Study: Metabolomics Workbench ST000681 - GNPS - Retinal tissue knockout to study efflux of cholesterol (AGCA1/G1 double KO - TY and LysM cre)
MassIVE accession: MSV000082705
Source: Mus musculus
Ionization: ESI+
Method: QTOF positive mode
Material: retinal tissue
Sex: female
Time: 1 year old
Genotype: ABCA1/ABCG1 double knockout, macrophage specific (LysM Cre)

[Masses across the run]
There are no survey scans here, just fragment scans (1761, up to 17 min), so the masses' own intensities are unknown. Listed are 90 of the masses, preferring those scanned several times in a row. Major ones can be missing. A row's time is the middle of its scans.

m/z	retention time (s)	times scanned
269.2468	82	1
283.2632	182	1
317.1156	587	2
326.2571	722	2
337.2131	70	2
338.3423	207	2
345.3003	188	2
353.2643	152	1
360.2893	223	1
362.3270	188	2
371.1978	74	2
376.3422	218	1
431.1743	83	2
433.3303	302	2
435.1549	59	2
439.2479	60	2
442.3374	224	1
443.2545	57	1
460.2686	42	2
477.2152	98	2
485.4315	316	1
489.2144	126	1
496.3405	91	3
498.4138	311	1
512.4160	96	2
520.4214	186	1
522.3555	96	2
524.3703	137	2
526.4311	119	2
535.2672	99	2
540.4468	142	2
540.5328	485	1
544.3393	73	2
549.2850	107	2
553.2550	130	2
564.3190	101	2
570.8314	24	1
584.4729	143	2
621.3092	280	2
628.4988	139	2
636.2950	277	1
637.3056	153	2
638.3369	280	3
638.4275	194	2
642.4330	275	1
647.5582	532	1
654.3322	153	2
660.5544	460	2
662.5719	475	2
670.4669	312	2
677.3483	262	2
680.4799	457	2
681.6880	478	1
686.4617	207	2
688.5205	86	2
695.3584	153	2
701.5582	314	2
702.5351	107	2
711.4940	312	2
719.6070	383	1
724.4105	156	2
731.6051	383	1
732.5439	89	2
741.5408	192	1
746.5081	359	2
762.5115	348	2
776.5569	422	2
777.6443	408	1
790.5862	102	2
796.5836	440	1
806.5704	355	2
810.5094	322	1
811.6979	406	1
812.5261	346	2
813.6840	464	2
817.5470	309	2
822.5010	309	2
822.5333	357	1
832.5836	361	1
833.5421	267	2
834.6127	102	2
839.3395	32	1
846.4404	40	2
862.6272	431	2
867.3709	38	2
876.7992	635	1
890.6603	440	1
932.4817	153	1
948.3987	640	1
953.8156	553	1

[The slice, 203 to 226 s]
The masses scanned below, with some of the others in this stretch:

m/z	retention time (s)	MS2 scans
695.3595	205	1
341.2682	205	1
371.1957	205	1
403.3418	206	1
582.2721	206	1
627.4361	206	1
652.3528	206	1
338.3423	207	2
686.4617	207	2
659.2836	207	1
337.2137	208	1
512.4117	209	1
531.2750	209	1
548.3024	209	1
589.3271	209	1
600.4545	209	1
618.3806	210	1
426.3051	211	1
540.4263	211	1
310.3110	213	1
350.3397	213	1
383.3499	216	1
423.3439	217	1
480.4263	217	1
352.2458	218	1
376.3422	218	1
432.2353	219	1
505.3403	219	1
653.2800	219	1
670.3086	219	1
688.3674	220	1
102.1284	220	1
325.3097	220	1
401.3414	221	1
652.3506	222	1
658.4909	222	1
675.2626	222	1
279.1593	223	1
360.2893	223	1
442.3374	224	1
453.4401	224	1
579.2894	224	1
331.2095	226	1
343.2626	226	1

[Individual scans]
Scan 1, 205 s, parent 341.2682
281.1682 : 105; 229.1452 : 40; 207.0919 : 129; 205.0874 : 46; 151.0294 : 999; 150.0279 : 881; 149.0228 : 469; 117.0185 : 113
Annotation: Best ion formula, uncertain: C20H37O4+. This spectrum alone may not be enough to confirm it. Much of the strong signal is not assigned to this ion.

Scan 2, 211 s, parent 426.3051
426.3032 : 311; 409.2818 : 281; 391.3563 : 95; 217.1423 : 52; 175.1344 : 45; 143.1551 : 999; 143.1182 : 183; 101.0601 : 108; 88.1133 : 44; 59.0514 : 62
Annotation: Precursor loses NH3 to 409.2818. By mass alone: 143.1551 C8H19N2+. Formula candidates: C21H40N5O4+ 0.17. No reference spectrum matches.

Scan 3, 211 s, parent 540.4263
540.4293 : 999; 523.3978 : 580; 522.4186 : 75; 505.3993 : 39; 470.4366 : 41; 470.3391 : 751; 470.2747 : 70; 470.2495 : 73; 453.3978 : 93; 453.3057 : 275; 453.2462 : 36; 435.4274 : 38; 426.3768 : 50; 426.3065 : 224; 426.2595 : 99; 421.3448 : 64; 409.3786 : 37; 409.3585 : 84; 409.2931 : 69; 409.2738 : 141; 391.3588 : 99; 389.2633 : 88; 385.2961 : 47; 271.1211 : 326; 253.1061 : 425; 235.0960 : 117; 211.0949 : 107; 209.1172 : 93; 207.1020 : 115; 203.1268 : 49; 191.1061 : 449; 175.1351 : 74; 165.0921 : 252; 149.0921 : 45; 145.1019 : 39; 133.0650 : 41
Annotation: Best ion formula, uncertain: C31H58NO6+.
Peak formulas, by exact mass:
- 133.0650 C9H9O+
- 145.1019 C11H13+
- 165.0921 C10H13O2+
- 191.1061 C12H15O2+
- 203.1268 C10H19O4+
- 207.1020 C12H15O3+
- 209.1172 C12H17O3+
- 235.0960 C13H15O4+
- 253.1061 C13H17O5+
- 385.2961 C22H41O5+
- 391.3588 C26H47O2+
- 409.2931 C24H41O5+
- 421.3448 C30H45O+
- 426.3768 C29H48NO+
- 522.4186 C31H56NO5+ (loss of H2O)
- 523.3978 C31H55O6+ (loss of NH3)
- 540.4293 precursor

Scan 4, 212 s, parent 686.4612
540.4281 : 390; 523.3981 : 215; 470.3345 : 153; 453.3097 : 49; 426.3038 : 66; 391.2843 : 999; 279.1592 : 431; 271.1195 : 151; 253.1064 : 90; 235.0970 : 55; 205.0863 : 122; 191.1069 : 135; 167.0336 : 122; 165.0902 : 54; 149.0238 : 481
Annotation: The ion is C40H64NO8+. This ion alone may not settle the call.
Peak formulas, by exact mass:
- 149.0238 C8H5O3+
- 167.0336 C8H7O4+
- 191.1069 C12H15O2+
- 205.0863 C12H13O3+
- 235.0970 C13H15O4+
- 253.1064 C13H17O5+
- 271.1195 C13H19O6+
- 279.1592 C16H23O4+
- 391.2843 C24H39O4+
- 426.3038 C27H40NO3+
- 540.4281 C31H58NO6+

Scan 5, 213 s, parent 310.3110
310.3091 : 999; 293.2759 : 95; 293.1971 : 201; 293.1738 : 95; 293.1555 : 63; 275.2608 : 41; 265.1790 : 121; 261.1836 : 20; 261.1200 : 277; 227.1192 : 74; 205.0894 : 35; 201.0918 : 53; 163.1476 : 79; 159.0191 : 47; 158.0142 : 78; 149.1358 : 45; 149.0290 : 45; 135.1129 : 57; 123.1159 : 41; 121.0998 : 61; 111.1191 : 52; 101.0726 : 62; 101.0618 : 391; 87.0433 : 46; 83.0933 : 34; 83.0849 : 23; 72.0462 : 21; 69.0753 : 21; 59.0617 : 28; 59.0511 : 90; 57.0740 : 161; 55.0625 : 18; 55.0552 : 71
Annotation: Best ion formula, uncertain: C20H40NO+. This spectrum alone may not be enough to confirm it.

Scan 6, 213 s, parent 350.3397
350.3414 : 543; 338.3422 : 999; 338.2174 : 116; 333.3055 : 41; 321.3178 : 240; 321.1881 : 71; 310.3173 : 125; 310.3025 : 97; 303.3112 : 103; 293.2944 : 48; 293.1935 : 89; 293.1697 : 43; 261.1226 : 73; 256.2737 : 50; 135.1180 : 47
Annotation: Formula candidates: C23H44NO+ 0.35. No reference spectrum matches.

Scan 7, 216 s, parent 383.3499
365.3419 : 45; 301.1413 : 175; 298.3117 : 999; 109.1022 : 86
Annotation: Best ion formula, uncertain: C24H47O3+. This scan alone may not settle the call. Much of the strong signal is not assigned to this ion.

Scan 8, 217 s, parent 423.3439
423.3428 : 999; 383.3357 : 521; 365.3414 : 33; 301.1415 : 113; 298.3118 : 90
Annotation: The ion is C24H48NaO4+. This ion alone may not settle the call.

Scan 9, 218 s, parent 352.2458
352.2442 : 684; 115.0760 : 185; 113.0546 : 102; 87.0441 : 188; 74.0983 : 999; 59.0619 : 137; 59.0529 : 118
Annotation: By mass alone: 115.0760 C6H11O2+, 87.0441 C4H7O2+. No confident formula. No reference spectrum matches.

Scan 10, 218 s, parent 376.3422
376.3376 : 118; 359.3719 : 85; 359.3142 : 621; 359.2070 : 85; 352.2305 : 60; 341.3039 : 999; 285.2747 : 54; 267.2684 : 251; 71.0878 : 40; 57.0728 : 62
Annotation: C21H46NO4+; most likely C21H42O4 as [M+NH4]+. No structure assigned. This scan alone may not settle the call.
Peak formulas, by exact mass:
- 267.2684 C18H35O+
- 341.3039 C21H41O3+ (loss of H2O + NH3)
- 359.3142 C21H43O4+ (loss of NH3)

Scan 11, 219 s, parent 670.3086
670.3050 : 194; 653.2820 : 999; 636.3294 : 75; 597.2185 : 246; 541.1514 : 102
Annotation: Precursor loses NH3 to 653.2820. Formula candidates: C41H50BrFNO+ 0.11; C36H46ClFN3O6+ 0.10. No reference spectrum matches.

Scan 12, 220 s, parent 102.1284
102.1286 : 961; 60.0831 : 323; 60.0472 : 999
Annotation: Best ion formula, uncertain: C6H16N+.

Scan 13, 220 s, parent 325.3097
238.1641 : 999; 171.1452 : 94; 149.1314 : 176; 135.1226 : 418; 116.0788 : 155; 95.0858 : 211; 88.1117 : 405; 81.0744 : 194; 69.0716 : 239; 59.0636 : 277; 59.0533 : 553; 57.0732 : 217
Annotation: By mass alone: 95.0858 C7H11+, 88.1117 C5H14N+. No confident formula. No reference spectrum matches.

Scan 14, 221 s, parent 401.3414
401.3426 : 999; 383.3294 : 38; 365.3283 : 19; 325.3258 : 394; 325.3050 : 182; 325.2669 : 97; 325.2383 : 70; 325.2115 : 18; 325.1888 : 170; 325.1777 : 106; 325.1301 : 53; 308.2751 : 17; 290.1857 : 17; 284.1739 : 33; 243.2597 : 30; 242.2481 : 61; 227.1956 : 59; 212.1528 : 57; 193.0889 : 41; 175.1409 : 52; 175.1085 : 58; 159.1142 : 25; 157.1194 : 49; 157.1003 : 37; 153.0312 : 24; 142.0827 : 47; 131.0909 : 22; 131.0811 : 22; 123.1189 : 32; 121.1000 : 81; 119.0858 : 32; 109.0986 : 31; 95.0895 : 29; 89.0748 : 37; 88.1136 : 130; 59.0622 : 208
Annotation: Best ion formula, uncertain: C27H45O2+.

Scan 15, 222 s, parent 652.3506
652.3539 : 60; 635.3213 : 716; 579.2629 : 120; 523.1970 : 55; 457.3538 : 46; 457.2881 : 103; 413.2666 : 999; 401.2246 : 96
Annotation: No confident formula. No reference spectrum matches.

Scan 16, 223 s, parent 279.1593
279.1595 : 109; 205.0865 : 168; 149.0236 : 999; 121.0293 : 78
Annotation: Tentatively Dibutyl phthalate, CCCCOC(=O)c1ccccc1C(=O)OCCCC or a related isomer (C16H22O4, [M+H]+). Class: Benzene and substituted derivatives.
Peak formulas, by exact mass:
- 121.0293 C7H5O2+
- 149.0236 C8H5O3+
- 205.0865 C12H13O3+ (loss of C4H10O)
- 279.1595 precursor
Candidates for C16H22O4 [M+H]+, with the chance of each:
- Dibutyl phthalate, CCCCOC(=O)c1ccccc1C(=O)OCCCC (0.39)
- Octyl hydrogen phthalate, CCCCCCCCOC(=O)c1ccccc1C(=O)O (0.10)
- Butyl isobutyl phthalate, CCCCOC(=O)c1ccccc1C(=O)OCC(C)C (0.09)
- Diisobutyl phthalate, CC(C)COC(=O)c1ccccc1C(=O)OCC(C)C (0.05)
- something else (0.37)

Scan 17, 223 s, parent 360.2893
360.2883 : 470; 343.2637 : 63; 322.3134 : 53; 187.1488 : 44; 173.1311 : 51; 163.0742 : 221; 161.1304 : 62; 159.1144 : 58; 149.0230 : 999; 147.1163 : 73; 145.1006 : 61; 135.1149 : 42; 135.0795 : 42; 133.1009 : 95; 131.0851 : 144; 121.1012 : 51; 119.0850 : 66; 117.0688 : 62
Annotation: The ion is C23H38NO2+. This scan alone may not settle the call. Much of the strong signal is not assigned to this ion.

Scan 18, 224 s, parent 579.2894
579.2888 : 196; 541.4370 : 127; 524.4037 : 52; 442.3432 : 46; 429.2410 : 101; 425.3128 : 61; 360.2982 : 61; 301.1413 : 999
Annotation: Best ion formula, uncertain: C32H44NaO8+. Class: Benzene and substituted derivatives. This ion alone may not settle the call.
Peak formulas, by exact mass:
- 301.1413 C16H22NaO4+
- 579.2888 precursor

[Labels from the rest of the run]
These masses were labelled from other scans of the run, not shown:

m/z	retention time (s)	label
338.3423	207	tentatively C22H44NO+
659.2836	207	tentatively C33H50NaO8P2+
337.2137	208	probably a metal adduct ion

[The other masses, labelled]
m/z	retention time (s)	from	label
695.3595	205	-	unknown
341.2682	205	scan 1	tentatively C20H37O4+ (the spectrum may be mixed)
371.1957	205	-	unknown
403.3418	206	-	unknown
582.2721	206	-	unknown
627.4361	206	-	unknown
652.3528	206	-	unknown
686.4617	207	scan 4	probably C40H64NO8+
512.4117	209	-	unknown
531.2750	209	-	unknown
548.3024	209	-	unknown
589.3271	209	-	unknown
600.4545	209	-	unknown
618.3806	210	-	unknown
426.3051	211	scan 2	unknown
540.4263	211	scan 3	tentatively C31H58NO6+
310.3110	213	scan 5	tentatively C20H40NO+
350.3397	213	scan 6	unknown
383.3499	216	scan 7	tentatively C24H47O3+ (the spectrum may be mixed)
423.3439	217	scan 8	probably C24H48NaO4+
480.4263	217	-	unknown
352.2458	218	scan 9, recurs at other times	unknown (perhaps background, or a peak's tail)
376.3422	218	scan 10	probably C21H42O4 [M+NH4]+
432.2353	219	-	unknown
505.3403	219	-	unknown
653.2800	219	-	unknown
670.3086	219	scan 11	unknown
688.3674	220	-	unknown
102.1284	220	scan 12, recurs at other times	tentatively C6H16N+ (perhaps background, or a peak's tail)
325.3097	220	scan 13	unknown
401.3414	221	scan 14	tentatively C27H45O2+
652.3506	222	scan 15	unknown
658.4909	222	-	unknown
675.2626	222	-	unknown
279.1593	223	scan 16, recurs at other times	tentatively Dibutyl phthalate or an isomer, C16H22O4 [M+H]+, usually a lab contaminant (perhaps background, or a peak's tail)
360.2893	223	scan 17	probably C23H38NO2+ (the spectrum may be mixed)
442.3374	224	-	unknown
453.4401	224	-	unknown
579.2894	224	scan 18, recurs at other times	tentatively C32H44NaO8+ (perhaps background, or a peak's tail)
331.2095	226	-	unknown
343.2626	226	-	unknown